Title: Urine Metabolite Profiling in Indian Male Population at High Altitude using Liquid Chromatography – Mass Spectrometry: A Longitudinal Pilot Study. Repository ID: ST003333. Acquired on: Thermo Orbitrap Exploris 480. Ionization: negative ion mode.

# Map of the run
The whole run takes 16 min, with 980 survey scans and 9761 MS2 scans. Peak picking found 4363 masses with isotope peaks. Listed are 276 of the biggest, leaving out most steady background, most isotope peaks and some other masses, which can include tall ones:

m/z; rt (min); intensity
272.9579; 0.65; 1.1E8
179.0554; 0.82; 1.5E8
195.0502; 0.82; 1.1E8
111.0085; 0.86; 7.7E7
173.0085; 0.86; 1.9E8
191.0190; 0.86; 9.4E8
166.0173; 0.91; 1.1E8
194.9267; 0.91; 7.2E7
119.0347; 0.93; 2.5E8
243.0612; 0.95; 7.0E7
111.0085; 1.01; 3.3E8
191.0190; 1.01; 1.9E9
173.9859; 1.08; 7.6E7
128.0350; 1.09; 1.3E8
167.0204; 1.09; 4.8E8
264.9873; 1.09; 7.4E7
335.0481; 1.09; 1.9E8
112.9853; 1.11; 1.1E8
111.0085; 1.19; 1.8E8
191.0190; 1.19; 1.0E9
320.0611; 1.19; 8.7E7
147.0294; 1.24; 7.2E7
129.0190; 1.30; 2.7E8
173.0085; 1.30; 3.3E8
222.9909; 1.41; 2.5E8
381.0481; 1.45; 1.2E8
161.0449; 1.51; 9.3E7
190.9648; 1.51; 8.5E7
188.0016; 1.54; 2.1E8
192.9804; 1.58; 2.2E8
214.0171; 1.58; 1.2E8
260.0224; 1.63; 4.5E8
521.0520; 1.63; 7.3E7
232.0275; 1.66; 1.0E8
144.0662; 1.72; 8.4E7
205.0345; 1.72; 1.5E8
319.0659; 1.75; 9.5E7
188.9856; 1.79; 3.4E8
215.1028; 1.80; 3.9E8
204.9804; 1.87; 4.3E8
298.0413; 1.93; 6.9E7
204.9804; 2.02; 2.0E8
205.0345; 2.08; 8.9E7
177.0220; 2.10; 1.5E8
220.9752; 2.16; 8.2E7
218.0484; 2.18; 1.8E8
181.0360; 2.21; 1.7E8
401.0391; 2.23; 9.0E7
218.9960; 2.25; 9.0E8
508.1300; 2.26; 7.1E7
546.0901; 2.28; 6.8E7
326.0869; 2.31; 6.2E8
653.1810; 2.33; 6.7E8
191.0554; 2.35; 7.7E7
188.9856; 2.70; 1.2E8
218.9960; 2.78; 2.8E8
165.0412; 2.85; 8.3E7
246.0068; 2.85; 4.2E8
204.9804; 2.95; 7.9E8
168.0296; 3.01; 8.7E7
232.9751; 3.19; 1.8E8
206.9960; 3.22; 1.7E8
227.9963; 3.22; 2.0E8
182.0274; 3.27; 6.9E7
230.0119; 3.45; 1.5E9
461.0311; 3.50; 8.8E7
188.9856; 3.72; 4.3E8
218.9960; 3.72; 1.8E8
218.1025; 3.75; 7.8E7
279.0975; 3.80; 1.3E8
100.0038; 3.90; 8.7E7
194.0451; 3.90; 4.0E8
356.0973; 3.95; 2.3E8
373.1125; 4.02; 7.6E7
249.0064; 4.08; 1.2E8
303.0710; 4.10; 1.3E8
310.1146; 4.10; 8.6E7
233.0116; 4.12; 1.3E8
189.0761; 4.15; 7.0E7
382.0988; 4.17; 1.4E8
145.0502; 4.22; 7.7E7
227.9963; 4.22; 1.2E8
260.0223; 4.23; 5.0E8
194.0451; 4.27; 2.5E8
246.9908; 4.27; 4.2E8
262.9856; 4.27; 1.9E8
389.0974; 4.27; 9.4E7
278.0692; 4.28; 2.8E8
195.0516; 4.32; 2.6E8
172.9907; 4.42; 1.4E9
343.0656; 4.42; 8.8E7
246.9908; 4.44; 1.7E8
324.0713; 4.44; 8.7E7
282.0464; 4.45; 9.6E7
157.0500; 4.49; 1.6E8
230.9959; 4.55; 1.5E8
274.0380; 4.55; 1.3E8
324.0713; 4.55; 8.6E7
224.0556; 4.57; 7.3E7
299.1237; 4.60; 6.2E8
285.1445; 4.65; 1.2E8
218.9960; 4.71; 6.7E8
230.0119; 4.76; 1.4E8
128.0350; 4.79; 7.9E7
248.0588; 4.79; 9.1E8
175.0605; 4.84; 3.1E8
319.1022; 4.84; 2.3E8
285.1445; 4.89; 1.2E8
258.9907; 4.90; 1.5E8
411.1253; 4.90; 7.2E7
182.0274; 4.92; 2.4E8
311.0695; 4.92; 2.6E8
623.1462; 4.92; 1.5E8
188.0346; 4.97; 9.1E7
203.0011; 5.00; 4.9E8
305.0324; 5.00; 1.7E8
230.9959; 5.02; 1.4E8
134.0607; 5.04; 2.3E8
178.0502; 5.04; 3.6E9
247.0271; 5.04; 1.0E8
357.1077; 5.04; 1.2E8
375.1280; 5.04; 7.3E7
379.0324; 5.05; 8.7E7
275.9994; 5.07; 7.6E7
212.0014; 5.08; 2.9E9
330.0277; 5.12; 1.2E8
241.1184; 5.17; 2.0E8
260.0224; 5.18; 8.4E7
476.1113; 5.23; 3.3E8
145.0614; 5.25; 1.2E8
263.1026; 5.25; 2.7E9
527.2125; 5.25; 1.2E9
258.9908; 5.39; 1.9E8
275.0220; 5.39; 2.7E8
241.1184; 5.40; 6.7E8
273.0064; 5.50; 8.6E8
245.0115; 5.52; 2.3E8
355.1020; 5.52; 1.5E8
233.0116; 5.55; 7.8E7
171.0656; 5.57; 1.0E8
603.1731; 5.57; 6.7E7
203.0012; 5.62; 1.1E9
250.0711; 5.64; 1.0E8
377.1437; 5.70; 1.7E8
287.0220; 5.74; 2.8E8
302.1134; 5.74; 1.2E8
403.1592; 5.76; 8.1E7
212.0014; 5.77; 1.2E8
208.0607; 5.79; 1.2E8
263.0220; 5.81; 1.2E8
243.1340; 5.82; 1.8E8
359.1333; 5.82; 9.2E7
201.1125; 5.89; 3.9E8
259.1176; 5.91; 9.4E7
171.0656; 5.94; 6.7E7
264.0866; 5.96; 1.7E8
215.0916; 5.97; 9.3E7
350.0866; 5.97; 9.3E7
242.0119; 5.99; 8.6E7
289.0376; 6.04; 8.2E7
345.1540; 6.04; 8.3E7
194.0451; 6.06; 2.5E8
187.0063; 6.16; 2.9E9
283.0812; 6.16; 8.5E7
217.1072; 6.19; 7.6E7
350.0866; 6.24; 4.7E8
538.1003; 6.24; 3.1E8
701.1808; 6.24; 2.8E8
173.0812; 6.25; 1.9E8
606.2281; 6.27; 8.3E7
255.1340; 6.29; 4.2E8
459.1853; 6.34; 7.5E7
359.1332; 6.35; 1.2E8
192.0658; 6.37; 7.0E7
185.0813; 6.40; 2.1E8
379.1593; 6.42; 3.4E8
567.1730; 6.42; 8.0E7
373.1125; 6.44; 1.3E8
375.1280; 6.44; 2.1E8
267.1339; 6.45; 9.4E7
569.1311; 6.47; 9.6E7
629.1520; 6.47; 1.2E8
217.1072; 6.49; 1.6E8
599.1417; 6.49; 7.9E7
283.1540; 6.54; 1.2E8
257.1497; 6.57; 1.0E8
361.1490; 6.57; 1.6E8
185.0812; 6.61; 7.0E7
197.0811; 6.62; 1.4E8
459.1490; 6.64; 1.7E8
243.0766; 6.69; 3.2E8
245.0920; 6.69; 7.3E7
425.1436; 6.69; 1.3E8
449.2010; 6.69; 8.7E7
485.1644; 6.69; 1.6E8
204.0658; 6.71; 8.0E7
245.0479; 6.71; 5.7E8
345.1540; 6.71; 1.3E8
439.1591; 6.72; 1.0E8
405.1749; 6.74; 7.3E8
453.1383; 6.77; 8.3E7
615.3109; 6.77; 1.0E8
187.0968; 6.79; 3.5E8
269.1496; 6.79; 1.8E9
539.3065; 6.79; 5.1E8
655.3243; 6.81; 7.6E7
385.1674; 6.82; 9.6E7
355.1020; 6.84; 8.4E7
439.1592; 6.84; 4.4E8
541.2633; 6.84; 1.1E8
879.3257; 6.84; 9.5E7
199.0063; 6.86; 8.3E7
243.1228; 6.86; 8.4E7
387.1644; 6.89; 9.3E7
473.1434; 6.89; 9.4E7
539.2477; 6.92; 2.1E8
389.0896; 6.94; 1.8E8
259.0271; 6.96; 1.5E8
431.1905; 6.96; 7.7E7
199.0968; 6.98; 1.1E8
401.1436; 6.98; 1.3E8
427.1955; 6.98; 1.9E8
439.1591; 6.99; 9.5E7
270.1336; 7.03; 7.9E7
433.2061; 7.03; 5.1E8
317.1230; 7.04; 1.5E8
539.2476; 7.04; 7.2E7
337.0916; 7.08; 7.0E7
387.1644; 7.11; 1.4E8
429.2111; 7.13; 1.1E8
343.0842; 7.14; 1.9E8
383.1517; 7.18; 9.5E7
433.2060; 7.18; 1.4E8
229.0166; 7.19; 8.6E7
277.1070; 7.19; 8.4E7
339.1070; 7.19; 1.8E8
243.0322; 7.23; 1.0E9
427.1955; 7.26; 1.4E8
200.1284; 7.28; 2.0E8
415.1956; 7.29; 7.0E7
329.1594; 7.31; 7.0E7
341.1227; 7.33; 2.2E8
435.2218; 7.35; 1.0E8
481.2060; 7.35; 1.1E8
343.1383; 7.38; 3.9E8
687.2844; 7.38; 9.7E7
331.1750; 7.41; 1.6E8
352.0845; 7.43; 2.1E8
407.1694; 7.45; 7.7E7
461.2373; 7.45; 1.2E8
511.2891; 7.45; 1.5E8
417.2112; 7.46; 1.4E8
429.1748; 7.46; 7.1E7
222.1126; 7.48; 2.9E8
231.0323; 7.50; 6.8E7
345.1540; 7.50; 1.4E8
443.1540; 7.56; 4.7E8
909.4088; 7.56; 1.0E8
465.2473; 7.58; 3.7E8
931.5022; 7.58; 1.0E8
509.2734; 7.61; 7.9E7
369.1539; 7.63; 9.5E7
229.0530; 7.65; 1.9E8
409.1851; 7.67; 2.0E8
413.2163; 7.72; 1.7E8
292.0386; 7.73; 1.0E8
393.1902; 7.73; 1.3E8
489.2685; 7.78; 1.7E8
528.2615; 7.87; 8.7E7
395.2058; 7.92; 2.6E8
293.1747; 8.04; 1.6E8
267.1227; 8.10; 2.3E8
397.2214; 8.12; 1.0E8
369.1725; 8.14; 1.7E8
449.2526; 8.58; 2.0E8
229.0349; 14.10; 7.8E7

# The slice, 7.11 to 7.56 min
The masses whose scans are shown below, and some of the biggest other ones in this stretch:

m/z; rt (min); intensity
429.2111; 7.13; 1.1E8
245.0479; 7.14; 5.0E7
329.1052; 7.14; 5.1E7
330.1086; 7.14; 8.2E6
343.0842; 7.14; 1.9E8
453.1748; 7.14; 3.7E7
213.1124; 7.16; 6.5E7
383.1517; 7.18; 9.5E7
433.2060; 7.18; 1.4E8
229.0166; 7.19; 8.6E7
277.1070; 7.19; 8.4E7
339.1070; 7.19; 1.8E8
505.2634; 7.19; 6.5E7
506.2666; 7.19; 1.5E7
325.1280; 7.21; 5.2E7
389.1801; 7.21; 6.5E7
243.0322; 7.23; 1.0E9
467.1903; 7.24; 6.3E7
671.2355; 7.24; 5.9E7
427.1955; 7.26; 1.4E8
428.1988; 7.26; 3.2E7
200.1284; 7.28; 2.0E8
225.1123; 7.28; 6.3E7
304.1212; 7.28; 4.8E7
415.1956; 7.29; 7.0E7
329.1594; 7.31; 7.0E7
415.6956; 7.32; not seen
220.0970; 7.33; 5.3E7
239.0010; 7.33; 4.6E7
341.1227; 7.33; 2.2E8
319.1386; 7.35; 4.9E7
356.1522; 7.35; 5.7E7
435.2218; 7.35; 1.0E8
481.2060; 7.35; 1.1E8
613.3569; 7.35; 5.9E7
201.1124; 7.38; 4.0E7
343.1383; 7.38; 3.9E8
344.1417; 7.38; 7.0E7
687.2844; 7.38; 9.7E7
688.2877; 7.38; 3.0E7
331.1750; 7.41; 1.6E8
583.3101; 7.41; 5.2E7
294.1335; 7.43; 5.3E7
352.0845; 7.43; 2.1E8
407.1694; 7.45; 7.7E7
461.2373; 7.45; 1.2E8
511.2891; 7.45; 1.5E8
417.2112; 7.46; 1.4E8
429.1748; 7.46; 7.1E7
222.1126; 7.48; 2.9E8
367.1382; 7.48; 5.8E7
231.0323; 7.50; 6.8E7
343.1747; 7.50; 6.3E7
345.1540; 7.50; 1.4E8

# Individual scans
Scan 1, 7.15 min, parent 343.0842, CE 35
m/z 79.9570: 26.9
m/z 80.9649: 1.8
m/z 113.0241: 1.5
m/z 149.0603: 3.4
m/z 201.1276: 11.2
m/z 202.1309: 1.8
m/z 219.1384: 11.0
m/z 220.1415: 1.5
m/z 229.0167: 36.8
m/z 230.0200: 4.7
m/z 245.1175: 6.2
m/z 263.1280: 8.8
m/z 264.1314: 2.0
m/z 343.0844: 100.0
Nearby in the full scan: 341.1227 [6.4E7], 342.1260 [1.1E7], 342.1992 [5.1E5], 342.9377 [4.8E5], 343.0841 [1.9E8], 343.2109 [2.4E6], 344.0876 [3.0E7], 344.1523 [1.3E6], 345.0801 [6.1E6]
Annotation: Ion C15H19O7S-, likely [M-H]- of C15H20O7S; structure open. Confidence 0.99.
Peak formulas, by exact mass: m/z 80.9649 HO3S-; m/z 113.0241 C5H5O3-; m/z 149.0603 C9H9O2-; m/z 201.1276 C14H17O-; m/z 219.1384 C14H19O2-; m/z 229.0167 C9H9O5S-; m/z 245.1175 C15H17O3-; m/z 263.1280 C15H19O4-; m/z 343.0844 precursor
Structure candidates for C15H20O7S [M-H]-, most likely first: gamma-CEHC sulfate, Cc1c(OS(=O)(=O)O)cc2c(c1C)OC(C)(CCC(=O)O)CC2 (15%); other (85%)

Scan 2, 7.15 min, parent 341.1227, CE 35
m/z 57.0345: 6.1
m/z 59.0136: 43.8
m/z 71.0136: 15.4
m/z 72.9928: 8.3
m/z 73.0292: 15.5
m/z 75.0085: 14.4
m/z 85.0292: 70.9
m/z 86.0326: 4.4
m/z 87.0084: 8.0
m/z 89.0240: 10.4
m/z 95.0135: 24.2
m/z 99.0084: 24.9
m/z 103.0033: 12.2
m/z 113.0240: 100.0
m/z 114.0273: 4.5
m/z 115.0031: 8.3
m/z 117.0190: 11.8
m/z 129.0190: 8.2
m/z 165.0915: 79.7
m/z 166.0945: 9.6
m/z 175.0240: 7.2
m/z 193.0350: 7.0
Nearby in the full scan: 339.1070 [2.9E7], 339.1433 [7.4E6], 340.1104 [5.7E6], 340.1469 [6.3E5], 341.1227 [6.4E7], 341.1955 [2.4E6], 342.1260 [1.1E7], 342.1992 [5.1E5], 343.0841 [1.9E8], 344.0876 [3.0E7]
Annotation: Ion C16H21O8-, likely [M-H]- of C16H22O8; structure open. Confidence 0.99.
Peak formulas, by exact mass: m/z 57.0345 C3H5O-; m/z 59.0136 C2H3O2-; m/z 71.0136 C3H3O2-; m/z 72.9928 C2HO3-; m/z 73.0292 C3H5O2-; m/z 75.0085 C2H3O3-; m/z 85.0292 C4H5O2-; m/z 87.0084 C3H3O3-; m/z 89.0240 C3H5O3-; m/z 95.0135 C5H3O2-; m/z 99.0084 C4H3O3-; m/z 103.0033 C3H3O4-; m/z 113.0240 C5H5O3-; m/z 115.0031 C4H3O4-; m/z 117.0190 C4H5O4-; m/z 129.0190 C5H5O4-; m/z 165.0915 C10H13O2-; m/z 175.0240 C6H7O6-; m/z 193.0350 C6H9O7-

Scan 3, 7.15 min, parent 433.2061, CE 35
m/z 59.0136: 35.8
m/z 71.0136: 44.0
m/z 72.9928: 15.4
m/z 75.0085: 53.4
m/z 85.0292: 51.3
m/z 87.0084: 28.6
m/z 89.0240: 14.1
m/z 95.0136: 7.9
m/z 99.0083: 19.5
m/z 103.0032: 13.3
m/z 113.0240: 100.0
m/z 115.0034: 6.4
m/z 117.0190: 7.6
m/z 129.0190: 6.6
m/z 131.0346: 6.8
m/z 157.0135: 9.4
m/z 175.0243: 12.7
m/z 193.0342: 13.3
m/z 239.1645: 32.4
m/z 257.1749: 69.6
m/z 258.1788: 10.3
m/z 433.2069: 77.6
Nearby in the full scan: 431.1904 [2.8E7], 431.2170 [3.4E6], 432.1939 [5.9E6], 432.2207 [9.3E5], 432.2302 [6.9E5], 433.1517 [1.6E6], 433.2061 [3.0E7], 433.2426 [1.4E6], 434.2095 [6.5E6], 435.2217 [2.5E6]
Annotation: Composition C20H33O10-; not identified further. Confidence 1.00.
Peak formulas, by exact mass: m/z 59.0136 C2H3O2-; m/z 71.0136 C3H3O2-; m/z 72.9928 C2HO3-; m/z 75.0085 C2H3O3-; m/z 85.0292 C4H5O2-; m/z 87.0084 C3H3O3-; m/z 89.0240 C3H5O3-; m/z 95.0136 C5H3O2-; m/z 99.0083 C4H3O3-; m/z 103.0032 C3H3O4-; m/z 113.0240 C5H5O3-; m/z 115.0034 C4H3O4-; m/z 117.0190 C4H5O4-; m/z 129.0190 C5H5O4-; m/z 131.0346 C5H7O4-; m/z 157.0135 C6H5O5-; m/z 175.0243 C6H7O6-; m/z 193.0342 C6H9O7-; m/z 239.1645 C14H23O3-; m/z 257.1749 C14H25O4-; m/z 433.2069 precursor

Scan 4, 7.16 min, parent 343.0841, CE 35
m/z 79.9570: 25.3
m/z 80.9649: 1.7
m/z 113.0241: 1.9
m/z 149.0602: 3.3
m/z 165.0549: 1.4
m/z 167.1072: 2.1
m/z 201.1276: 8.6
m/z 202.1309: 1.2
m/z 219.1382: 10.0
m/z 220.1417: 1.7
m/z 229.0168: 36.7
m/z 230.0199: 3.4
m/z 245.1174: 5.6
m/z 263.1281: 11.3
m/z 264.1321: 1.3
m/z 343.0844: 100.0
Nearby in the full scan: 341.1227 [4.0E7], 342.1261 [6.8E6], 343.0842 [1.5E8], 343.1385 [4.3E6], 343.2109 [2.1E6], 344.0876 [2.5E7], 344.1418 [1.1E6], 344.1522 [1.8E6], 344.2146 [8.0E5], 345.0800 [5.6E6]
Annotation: Ion C15H19O7S-, likely [M-H]- of C15H20O7S; structure open. Confidence 0.99.
Peak formulas, by exact mass: m/z 80.9649 HO3S-; m/z 113.0241 C5H5O3-; m/z 149.0602 C9H9O2-; m/z 167.1072 C10H15O2-; m/z 201.1276 C14H17O-; m/z 219.1382 C14H19O2-; m/z 229.0168 C9H9O5S-; m/z 245.1174 C15H17O3-; m/z 263.1281 C15H19O4-; m/z 343.0844 precursor
Structure candidates for C15H20O7S [M-H]-, most likely first: gamma-CEHC sulfate, Cc1c(OS(=O)(=O)O)cc2c(c1C)OC(C)(CCC(=O)O)CC2 (15%); other (85%)

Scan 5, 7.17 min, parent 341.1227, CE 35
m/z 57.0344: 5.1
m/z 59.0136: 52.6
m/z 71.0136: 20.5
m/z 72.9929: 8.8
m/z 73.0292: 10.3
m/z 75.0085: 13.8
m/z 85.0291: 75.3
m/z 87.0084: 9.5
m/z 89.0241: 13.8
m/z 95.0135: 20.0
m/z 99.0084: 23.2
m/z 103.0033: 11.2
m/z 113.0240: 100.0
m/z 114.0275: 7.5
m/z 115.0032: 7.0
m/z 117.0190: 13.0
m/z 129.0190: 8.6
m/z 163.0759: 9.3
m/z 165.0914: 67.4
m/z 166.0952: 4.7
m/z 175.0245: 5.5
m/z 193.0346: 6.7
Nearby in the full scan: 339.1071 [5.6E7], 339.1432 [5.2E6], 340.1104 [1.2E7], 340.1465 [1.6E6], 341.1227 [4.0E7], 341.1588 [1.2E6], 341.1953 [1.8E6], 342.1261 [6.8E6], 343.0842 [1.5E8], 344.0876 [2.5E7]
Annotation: Ion C16H21O8-, likely [M-H]- of C16H22O8; structure open. Confidence 0.99.
Peak formulas, by exact mass: m/z 57.0344 C3H5O-; m/z 59.0136 C2H3O2-; m/z 71.0136 C3H3O2-; m/z 72.9929 C2HO3-; m/z 73.0292 C3H5O2-; m/z 75.0085 C2H3O3-; m/z 85.0291 C4H5O2-; m/z 87.0084 C3H3O3-; m/z 89.0241 C3H5O3-; m/z 95.0135 C5H3O2-; m/z 99.0084 C4H3O3-; m/z 103.0033 C3H3O4-; m/z 113.0240 C5H5O3-; m/z 115.0032 C4H3O4-; m/z 117.0190 C4H5O4-; m/z 129.0190 C5H5O4-; m/z 163.0759 C10H11O2-; m/z 165.0914 C10H13O2-; m/z 175.0245 C6H7O6-; m/z 193.0346 C6H9O7-

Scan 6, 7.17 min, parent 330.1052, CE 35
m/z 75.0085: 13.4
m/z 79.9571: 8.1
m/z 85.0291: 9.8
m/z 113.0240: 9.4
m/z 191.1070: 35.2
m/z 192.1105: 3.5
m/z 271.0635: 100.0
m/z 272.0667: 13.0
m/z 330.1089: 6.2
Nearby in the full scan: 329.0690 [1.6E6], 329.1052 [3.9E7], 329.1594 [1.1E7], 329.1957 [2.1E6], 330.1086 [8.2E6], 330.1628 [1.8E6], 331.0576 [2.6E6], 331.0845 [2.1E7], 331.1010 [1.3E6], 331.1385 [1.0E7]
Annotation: By mass alone: 113.0240 C5H5O3-, 85.0291 C4H5O2-, 75.0085 C2H3O3-.

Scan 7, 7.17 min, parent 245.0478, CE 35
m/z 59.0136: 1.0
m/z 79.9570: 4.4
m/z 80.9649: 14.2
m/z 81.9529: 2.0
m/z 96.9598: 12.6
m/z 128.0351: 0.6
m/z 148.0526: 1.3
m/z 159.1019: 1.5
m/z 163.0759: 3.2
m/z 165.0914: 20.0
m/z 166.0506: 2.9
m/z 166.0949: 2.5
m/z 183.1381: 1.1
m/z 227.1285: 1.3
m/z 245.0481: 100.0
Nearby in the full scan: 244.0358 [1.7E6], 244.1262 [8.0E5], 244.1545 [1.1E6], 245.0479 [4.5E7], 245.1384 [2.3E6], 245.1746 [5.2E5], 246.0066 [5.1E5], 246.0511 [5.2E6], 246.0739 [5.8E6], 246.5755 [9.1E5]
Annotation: Ion C10H13O5S-, likely [M-H]- of C10H14O5S; structure open. Confidence 0.99.
Peak formulas, by exact mass: m/z 59.0136 C2H3O2-; m/z 80.9649 HO3S-; m/z 96.9598 HO4S-; m/z 163.0759 C10H11O2-; m/z 165.0914 C10H13O2-; m/z 245.0481 precursor

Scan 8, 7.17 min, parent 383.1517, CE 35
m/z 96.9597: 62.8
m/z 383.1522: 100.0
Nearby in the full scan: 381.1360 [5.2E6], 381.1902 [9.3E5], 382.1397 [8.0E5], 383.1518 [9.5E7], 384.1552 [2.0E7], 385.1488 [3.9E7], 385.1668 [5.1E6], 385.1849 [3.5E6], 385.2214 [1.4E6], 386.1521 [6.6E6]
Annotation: Ion C19H27O6S-, likely [M-H]- of C19H28O6S; structure open. A better scan would help confirm this. Confidence 0.91.
Peak formulas, by exact mass: m/z 96.9597 HO4S-; m/z 383.1522 precursor
Structure candidates for C19H28O6S [M-H]-, most likely first: 3beta-sulfooxy-16alpha-hydroxy-androst-5-en-17-one, CC12CCC3C(CC=C4CC(OS(=O)(=O)O)CCC43C)C1CC(O)C2=O (20%); CC12CCC3C(C(O)C=C4CC(OS(=O)(=O)O)CCC43C)C1CCC2=O (6%); CC12CCC3C(CC=C4CC(O)(OS(=O)(=O)O)CCC43C)C1CCC2=O (5%); 11-ketoetiocholanolone sulfate, CC12CC(=O)C3C(CCC4CC(OS(=O)(=O)O)CCC43C)C1CCC2=O (5%); 19-hydroxy-17-oxoandrost-5-en-3-yl sulfuric acid, CC12CCC3C(CC=C4CC(OS(=O)(=O)O)CCC43CO)C1CCC2=O (4%); other (60%)

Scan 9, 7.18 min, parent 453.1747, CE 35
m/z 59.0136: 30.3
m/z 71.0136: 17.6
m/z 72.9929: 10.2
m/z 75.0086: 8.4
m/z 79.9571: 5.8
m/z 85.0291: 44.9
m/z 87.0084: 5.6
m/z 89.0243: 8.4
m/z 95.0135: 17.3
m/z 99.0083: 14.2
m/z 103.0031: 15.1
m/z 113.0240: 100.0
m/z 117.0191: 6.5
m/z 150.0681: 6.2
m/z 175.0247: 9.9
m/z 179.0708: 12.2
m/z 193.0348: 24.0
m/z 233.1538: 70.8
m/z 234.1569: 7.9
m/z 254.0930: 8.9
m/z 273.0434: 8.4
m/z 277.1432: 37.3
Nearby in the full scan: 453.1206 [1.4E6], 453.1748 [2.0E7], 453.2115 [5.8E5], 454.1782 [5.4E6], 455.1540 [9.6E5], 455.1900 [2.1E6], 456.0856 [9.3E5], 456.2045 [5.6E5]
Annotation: Tentative: alpha-CEHC glucuronide (C22H30O10, [M-H]-), C(CC(=O)O)C1(C)CCc2c(C)c(OC3OC(C(=O)O)C(O)C(O)C3O)c(C)c(C)c2O1, or a close isomer.
Peak formulas, by exact mass: m/z 59.0136 C2H3O2-; m/z 71.0136 C3H3O2-; m/z 72.9929 C2HO3-; m/z 75.0086 C2H3O3-; m/z 85.0291 C4H5O2-; m/z 87.0084 C3H3O3-; m/z 95.0135 C5H3O2-; m/z 99.0083 C4H3O3-; m/z 103.0031 C3H3O4-; m/z 113.0240 C5H5O3-; m/z 117.0191 C4H5O4-; m/z 175.0247 C6H7O6-; m/z 233.1538 C15H21O2-; m/z 277.1432 C16H21O4-

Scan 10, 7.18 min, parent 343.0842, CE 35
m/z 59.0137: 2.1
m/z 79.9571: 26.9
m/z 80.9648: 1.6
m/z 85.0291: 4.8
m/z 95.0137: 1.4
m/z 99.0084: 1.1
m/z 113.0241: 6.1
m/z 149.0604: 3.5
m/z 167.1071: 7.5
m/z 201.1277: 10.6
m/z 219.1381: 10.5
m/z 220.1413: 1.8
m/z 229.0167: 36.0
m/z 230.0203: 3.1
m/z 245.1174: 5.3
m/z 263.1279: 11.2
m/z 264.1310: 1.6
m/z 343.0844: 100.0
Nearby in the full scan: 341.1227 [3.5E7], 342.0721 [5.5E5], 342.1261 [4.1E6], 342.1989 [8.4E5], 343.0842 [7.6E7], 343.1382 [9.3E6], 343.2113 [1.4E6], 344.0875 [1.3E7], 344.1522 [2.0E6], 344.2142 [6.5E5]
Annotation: Ion C15H19O7S-, likely [M-H]- of C15H20O7S; structure open. Confidence 0.98.
Peak formulas, by exact mass: m/z 59.0137 C2H3O2-; m/z 80.9648 HO3S-; m/z 85.0291 C4H5O2-; m/z 113.0241 C5H5O3-; m/z 149.0604 C9H9O2-; m/z 167.1071 C10H15O2-; m/z 201.1277 C14H17O-; m/z 219.1381 C14H19O2-; m/z 229.0167 C9H9O5S-; m/z 245.1174 C15H17O3-; m/z 263.1279 C15H19O4-; m/z 343.0844 precursor
Structure candidates for C15H20O7S [M-H]-, most likely first: gamma-CEHC sulfate, Cc1c(OS(=O)(=O)O)cc2c(c1C)OC(C)(CCC(=O)O)CC2 (15%); other (85%)

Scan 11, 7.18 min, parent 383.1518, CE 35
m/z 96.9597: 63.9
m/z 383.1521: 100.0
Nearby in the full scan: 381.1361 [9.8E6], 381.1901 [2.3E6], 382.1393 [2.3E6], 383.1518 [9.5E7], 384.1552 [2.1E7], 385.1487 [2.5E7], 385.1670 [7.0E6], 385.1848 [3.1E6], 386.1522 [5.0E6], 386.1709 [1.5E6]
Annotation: Ion C19H27O6S-, likely [M-H]- of C19H28O6S; structure open. Confidence 0.96.
Peak formulas, by exact mass: m/z 96.9597 HO4S-; m/z 383.1521 precursor
Structure candidates for C19H28O6S [M-H]-, most likely first: 3beta-sulfooxy-16alpha-hydroxy-androst-5-en-17-one, CC12CCC3C(CC=C4CC(OS(=O)(=O)O)CCC43C)C1CC(O)C2=O (22%); CC12CCC3C(C(O)C=C4CC(OS(=O)(=O)O)CCC43C)C1CCC2=O (6%); 11-ketoetiocholanolone sulfate, CC12CC(=O)C3C(CCC4CC(OS(=O)(=O)O)CCC43C)C1CCC2=O (5%); 19-hydroxy-17-oxoandrost-5-en-3-yl sulfuric acid, CC12CCC3C(CC=C4CC(OS(=O)(=O)O)CCC43CO)C1CCC2=O (4%); CC12CCC3C(CC=C4CC(O)(OS(=O)(=O)O)CCC43C)C1CCC2=O (4%); other (59%)

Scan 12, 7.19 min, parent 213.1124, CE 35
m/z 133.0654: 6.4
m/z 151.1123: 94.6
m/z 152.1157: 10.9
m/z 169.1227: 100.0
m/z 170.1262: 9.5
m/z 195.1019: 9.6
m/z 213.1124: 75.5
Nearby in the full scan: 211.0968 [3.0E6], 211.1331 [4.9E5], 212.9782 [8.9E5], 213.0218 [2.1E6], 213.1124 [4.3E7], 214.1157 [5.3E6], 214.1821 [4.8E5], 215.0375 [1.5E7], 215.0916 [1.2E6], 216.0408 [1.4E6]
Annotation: Tentatively the lipid FA 11:2;O2 (C11H18O4, [M-H]-). Confidence 0.50.
Peak formulas, by exact mass: m/z 133.0654 C9H9O-; m/z 151.1123 C10H15O-; m/z 169.1227 C10H17O2-; m/z 195.1019 C11H15O3-; m/z 213.1124 precursor

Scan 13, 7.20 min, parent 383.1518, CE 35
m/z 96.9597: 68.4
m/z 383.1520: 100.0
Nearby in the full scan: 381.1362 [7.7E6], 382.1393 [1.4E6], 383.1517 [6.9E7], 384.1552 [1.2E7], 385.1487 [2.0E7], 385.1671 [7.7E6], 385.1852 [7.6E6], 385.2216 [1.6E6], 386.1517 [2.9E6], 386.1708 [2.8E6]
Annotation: Ion C19H27O6S-, likely [M-H]- of C19H28O6S; structure open. Confidence 0.82. Likely class: Steroids and steroid derivatives.
Peak formulas, by exact mass: m/z 96.9597 HO4S-; m/z 383.1520 precursor
Structure candidates for C19H28O6S [M-H]-, most likely first: 3beta-sulfooxy-16alpha-hydroxy-androst-5-en-17-one, CC12CCC3C(CC=C4CC(OS(=O)(=O)O)CCC43C)C1CC(O)C2=O (25%); CC12CCC3C(C(O)C=C4CC(OS(=O)(=O)O)CCC43C)C1CCC2=O (9%); CC12CCC3C(CC=C4CC(O)(OS(=O)(=O)O)CCC43C)C1CCC2=O (5%); 11-ketoetiocholanolone sulfate, CC12CC(=O)C3C(CCC4CC(OS(=O)(=O)O)CCC43C)C1CCC2=O (5%); 19-hydroxy-17-oxoandrost-5-en-3-yl sulfuric acid, CC12CCC3C(CC=C4CC(OS(=O)(=O)O)CCC43CO)C1CCC2=O (4%); other (52%)

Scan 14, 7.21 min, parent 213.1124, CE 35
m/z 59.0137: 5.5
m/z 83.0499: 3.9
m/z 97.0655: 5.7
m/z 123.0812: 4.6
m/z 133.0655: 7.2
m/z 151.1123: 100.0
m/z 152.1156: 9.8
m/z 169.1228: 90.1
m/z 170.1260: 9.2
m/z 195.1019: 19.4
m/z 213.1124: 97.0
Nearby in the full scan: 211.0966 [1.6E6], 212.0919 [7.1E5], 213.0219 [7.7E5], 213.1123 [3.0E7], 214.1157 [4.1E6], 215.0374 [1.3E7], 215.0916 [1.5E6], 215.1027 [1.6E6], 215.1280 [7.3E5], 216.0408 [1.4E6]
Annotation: Tentatively the lipid FA 11:2;O2 (C11H18O4, [M-H]-). Confidence 0.50.
Peak formulas, by exact mass: m/z 59.0137 C2H3O2-; m/z 97.0655 C6H9O-; m/z 123.0812 C8H11O-; m/z 133.0655 C9H9O-; m/z 151.1123 C10H15O-; m/z 169.1228 C10H17O2-; m/z 195.1019 C11H15O3-; m/z 213.1124 precursor

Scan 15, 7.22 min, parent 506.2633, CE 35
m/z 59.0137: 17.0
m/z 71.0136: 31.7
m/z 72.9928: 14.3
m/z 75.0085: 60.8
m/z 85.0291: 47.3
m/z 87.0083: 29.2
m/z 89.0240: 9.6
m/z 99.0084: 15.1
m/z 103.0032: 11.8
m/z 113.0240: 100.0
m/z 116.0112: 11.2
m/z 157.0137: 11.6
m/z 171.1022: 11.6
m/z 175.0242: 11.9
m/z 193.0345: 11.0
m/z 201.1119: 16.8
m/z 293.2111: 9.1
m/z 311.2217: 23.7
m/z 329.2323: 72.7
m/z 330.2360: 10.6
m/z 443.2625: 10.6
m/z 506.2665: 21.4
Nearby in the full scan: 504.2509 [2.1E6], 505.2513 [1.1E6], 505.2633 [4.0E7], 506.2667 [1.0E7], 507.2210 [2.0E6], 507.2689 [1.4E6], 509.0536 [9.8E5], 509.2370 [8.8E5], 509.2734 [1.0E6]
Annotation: By mass alone: 171.1022 C9H15O3-, 157.0137 C6H5O5-, 113.0240 C5H5O3-, 103.0032 C3H3O4-, 99.0084 C4H3O3-, 89.0240 C3H5O3-, 87.0083 C3H3O3-, 85.0291 C4H5O2-, 75.0085 C2H3O3-, 72.9928 C2HO3-, 71.0136 C3H3O2-, 59.0137 C2H3O2-.

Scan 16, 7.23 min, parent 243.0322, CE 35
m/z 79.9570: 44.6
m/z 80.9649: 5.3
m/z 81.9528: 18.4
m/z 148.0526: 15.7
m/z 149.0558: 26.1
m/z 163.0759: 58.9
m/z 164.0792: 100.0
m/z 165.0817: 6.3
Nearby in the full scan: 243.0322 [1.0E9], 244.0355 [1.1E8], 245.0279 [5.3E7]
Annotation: Composition C10H11O5S-; not identified further. A better scan would help confirm this. Much of the strong signal is not assigned to this ion.

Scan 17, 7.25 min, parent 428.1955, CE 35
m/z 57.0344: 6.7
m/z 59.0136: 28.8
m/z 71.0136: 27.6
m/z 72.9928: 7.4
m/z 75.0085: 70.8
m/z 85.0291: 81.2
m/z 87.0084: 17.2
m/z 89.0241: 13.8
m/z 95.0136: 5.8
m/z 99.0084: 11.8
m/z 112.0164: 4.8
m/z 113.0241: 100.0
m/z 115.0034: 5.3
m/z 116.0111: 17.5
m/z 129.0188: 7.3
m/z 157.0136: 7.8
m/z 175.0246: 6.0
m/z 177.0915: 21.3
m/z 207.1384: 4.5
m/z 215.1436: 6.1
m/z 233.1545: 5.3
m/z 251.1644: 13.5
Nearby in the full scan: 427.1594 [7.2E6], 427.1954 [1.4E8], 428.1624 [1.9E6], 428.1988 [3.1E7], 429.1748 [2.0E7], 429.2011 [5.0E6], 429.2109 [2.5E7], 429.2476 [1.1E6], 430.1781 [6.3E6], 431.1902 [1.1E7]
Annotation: Ranked ion formulas (unconfirmed): C17H36NO7P2- 0.55. Top candidate: [M-H]- of C17H37NO7P2. Under C17H36NO7P2-: assigned product ions: 251.1644 C15H23O3-, 233.1545 C15H21O2-, 215.1436 C15H19O-, 207.1384 C13H19O2-, 177.0915 C11H13O2-, 129.0188 C5H5O4-, 115.0034 C4H3O4-, 113.0241 C5H5O3-, 112.0164 CH7NO3P-, 99.0084 C4H3O3-, 95.0136 C5H3O2-, 89.0241 C3H5O3-, 87.0084 C3H3O3-, 85.0291 C4H5O2-, 75.0085 C2H3O3-, 72.9928 C2HO3-, 71.0136 C3H3O2-, 59.0136 C2H3O2-, 57.0344 C3H5O-.

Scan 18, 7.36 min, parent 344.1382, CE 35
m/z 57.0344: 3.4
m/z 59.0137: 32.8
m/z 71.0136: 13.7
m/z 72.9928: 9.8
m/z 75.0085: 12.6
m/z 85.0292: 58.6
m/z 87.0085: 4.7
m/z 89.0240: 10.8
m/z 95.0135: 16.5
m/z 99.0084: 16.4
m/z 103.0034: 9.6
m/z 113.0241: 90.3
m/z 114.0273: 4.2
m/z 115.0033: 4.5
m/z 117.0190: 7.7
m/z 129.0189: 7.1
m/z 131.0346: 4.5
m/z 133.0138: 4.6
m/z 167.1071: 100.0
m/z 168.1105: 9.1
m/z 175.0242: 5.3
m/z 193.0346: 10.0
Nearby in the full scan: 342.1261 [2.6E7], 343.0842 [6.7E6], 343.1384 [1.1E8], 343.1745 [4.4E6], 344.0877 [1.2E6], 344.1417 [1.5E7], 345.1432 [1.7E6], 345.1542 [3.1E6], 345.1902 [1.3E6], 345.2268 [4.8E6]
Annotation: Ranked ion formulas (unconfirmed): C12H28NO6P2- 0.10. By mass alone: 167.1071 C10H15O2-, 129.0189 C5H5O4-, 117.0190 C4H5O4-, 113.0241 C5H5O3-, 103.0034 C3H3O4-, 99.0084 C4H3O3-, 95.0135 C5H3O2-, 89.0240 C3H5O3-, 85.0292 C4H5O2-, 75.0085 C2H3O3-, 72.9928 C2HO3-, 71.0136 C3H3O2-, 59.0137 C2H3O2-.

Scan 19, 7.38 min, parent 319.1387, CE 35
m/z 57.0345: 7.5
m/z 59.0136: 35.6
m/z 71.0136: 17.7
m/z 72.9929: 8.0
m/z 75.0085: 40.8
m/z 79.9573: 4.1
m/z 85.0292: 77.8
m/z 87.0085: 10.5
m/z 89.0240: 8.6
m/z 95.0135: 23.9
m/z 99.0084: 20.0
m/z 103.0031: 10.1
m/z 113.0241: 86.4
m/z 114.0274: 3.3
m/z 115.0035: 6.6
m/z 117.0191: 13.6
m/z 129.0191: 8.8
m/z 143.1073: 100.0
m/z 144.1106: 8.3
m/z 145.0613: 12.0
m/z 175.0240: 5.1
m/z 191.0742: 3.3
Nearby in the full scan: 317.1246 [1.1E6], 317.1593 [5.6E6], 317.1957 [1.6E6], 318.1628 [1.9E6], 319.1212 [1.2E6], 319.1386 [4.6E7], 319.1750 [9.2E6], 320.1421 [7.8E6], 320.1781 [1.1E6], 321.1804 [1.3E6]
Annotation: [M-H]- of C14H24O8; a weak lead is Valproic acid acyl-glucuronide, CCCC(CCC)C(=O)OC1OC(C(=O)O)C(O)C(O)C1O or something close to it. Confidence 0.51.
Peak formulas, by exact mass: m/z 57.0345 C3H5O-; m/z 59.0136 C2H3O2-; m/z 71.0136 C3H3O2-; m/z 72.9929 C2HO3-; m/z 75.0085 C2H3O3-; m/z 85.0292 C4H5O2-; m/z 87.0085 C3H3O3-; m/z 89.0240 C3H5O3-; m/z 95.0135 C5H3O2-; m/z 99.0084 C4H3O3-; m/z 103.0031 C3H3O4-; m/z 113.0241 C5H5O3-; m/z 115.0035 C4H3O4-; m/z 117.0191 C4H5O4-; m/z 129.0191 C5H5O4-; m/z 143.1073 C8H15O2-; m/z 175.0240 C6H7O6-
Structure candidates for C14H24O8 [M-H]-, most likely first: Valproic acid acyl-glucuronide, CCCC(CCC)C(=O)OC1OC(C(=O)O)C(O)C(O)C1O (26%); Octanoylglucuronide, CCCCCCCC(=O)OC1OC(C(=O)O)C(O)C(O)C1O (5%); other (69%)

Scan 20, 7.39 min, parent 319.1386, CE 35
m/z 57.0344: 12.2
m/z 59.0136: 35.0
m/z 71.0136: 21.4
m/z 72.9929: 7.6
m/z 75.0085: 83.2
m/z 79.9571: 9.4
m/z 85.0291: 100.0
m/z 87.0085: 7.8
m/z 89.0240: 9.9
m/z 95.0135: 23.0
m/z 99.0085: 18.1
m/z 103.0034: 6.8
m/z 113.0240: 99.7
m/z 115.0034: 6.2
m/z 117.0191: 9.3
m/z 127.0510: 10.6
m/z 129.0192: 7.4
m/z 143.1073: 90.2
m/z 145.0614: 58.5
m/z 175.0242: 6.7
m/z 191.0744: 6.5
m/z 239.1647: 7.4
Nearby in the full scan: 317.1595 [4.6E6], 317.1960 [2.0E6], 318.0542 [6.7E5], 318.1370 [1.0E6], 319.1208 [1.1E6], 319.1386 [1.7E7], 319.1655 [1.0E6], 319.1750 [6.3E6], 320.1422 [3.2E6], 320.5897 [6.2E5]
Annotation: [M-H]- of C14H24O8; a weak lead is Valproic acid acyl-glucuronide, CCCC(CCC)C(=O)OC1OC(C(=O)O)C(O)C(O)C1O or something close to it. Confidence 0.51.
Peak formulas, by exact mass: m/z 57.0344 C3H5O-; m/z 59.0136 C2H3O2-; m/z 71.0136 C3H3O2-; m/z 72.9929 C2HO3-; m/z 75.0085 C2H3O3-; m/z 85.0291 C4H5O2-; m/z 87.0085 C3H3O3-; m/z 89.0240 C3H5O3-; m/z 95.0135 C5H3O2-; m/z 99.0085 C4H3O3-; m/z 103.0034 C3H3O4-; m/z 113.0240 C5H5O3-; m/z 115.0034 C4H3O4-; m/z 117.0191 C4H5O4-; m/z 129.0192 C5H5O4-; m/z 143.1073 C8H15O2-; m/z 175.0242 C6H7O6-
Structure candidates for C14H24O8 [M-H]-, most likely first: Valproic acid acyl-glucuronide, CCCC(CCC)C(=O)OC1OC(C(=O)O)C(O)C(O)C1O (26%); Octanoylglucuronide, CCCCCCCC(=O)OC1OC(C(=O)O)C(O)C(O)C1O (5%); other (69%)

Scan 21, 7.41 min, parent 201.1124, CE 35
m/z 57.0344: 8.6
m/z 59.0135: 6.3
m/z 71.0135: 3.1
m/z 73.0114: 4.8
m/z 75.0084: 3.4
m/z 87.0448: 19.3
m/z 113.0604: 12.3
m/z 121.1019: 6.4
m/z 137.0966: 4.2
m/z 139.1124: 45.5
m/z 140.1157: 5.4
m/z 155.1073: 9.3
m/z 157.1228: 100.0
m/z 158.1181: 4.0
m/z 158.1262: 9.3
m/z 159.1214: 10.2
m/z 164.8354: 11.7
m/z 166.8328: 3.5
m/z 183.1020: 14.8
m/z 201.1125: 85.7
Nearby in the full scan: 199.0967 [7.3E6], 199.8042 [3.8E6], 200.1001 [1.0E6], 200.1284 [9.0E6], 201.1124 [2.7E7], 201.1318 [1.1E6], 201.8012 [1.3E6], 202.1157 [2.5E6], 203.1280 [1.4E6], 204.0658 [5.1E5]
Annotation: Best ion formula, uncertain: C10H17O4-. The call may need more than this one scan. Confidence 0.84.
Peak formulas, by exact mass: m/z 57.0344 C3H5O-; m/z 59.0135 C2H3O2-; m/z 87.0448 C4H7O2-; m/z 113.0604 C6H9O2-; m/z 121.1019 C9H13-; m/z 137.0966 C9H13O-; m/z 139.1124 C9H15O-; m/z 155.1073 C9H15O2-; m/z 157.1228 C9H17O2-; m/z 183.1020 C10H15O3-; m/z 201.1125 precursor

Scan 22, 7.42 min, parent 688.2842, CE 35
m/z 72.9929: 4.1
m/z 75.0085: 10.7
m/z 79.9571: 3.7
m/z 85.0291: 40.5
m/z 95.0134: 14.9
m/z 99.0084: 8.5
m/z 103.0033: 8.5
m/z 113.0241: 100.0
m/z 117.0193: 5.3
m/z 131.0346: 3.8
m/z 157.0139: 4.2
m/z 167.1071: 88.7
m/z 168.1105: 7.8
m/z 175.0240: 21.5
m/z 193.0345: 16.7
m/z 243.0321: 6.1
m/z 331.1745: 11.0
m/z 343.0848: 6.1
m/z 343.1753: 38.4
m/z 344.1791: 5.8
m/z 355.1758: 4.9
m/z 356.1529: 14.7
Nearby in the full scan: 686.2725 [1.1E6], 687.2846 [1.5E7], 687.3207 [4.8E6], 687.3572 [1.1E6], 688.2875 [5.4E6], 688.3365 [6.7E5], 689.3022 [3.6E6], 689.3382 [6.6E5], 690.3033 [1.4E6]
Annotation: Ranked ion formulas (unconfirmed): C37H42N3O10- 0.12. By mass alone: 117.0193 C4H5O4-, 113.0241 C5H5O3-, 103.0033 C3H3O4-, 99.0084 C4H3O3-, 95.0134 C5H3O2-, 85.0291 C4H5O2-, 75.0085 C2H3O3-.

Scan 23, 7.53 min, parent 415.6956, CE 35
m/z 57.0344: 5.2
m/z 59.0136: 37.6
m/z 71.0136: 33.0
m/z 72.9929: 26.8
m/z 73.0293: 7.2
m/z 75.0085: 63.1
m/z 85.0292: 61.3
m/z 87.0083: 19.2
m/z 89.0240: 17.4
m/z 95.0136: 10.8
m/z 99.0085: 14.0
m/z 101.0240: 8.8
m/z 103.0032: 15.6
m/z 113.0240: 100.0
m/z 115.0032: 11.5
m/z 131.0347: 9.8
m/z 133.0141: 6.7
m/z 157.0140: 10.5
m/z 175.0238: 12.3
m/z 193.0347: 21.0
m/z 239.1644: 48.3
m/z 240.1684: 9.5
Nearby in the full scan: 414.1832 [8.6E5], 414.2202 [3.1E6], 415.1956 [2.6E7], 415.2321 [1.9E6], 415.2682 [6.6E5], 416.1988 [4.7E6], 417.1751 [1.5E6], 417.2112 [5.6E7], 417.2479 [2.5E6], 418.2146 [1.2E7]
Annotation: By mass alone: 157.0140 C6H5O5-, 131.0347 C5H7O4-, 115.0032 C4H3O4-, 113.0240 C5H5O3-, 103.0032 C3H3O4-, 101.0240 C4H5O3-, 99.0085 C4H3O3-, 95.0136 C5H3O2-, 89.0240 C3H5O3-, 87.0083 C3H3O3-, 85.0292 C4H5O2-, 75.0085 C2H3O3-, 73.0293 C3H5O2-, 72.9929 C2HO3-, 71.0136 C3H3O2-, 59.0136 C2H3O2-, 57.0344 C3H5O-.

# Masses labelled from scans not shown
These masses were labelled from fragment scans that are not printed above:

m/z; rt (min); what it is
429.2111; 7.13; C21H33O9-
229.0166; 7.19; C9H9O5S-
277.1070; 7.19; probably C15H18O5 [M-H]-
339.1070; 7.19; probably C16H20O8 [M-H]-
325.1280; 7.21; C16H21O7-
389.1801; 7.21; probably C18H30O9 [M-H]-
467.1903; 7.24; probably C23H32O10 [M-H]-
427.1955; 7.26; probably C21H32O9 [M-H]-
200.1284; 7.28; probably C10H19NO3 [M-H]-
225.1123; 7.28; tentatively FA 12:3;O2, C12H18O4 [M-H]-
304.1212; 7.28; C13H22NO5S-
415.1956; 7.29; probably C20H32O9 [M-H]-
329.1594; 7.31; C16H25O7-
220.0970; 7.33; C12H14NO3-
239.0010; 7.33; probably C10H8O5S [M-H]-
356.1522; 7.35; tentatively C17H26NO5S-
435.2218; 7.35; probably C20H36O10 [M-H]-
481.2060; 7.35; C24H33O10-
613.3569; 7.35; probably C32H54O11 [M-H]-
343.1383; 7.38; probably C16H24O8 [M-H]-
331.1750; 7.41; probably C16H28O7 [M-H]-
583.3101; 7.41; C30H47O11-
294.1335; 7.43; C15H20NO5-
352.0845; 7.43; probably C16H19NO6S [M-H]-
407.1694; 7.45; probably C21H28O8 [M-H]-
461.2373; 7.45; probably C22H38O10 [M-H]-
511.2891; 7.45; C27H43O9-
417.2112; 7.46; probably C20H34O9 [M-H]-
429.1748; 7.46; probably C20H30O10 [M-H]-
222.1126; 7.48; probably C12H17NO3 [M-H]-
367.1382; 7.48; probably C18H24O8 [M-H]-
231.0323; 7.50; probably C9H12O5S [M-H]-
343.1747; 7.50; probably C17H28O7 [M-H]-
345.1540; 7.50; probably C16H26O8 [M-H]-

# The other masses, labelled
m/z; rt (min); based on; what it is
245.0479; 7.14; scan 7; probably C10H14O5S [M-H]-
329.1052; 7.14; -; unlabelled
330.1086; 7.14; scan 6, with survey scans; probably an isotope peak of 329.1052
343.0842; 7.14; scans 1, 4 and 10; probably C15H20O7S [M-H]-
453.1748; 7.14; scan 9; tentatively alpha-CEHC glucuronide or an isomer, C22H30O10 [M-H]-
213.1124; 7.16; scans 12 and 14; tentatively FA 11:2;O2, C11H18O4 [M-H]-
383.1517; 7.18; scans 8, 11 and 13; probably C19H28O6S [M-H]-
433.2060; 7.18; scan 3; C20H33O10-
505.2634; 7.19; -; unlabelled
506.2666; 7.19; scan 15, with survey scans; probably an isotope peak of 505.2634
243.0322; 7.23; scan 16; probably C10H11O5S- (the spectrum may be mixed)
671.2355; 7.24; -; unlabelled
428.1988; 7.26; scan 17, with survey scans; probably an isotope peak of 427.1955
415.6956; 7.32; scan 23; unlabelled
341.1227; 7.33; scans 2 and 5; probably C16H22O8 [M-H]-
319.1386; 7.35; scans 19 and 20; tentatively Valproic acid acyl-glucuronide or an isomer, C14H24O8 [M-H]-
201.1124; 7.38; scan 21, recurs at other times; tentatively C10H17O4- (perhaps background, or a peak's tail)
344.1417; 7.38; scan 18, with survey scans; probably an isotope peak of 343.1383
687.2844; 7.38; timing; probably [2M-H]- of the molecule that gives 343.1383 (C16H24O8)
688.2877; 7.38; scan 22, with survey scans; probably an isotope peak of 687.2844

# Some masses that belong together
- At 7.38 min, 2 masses probably come from one molecule, C16H24O8: 343.1383 [M-H]- and 687.2844 [2M-H]-.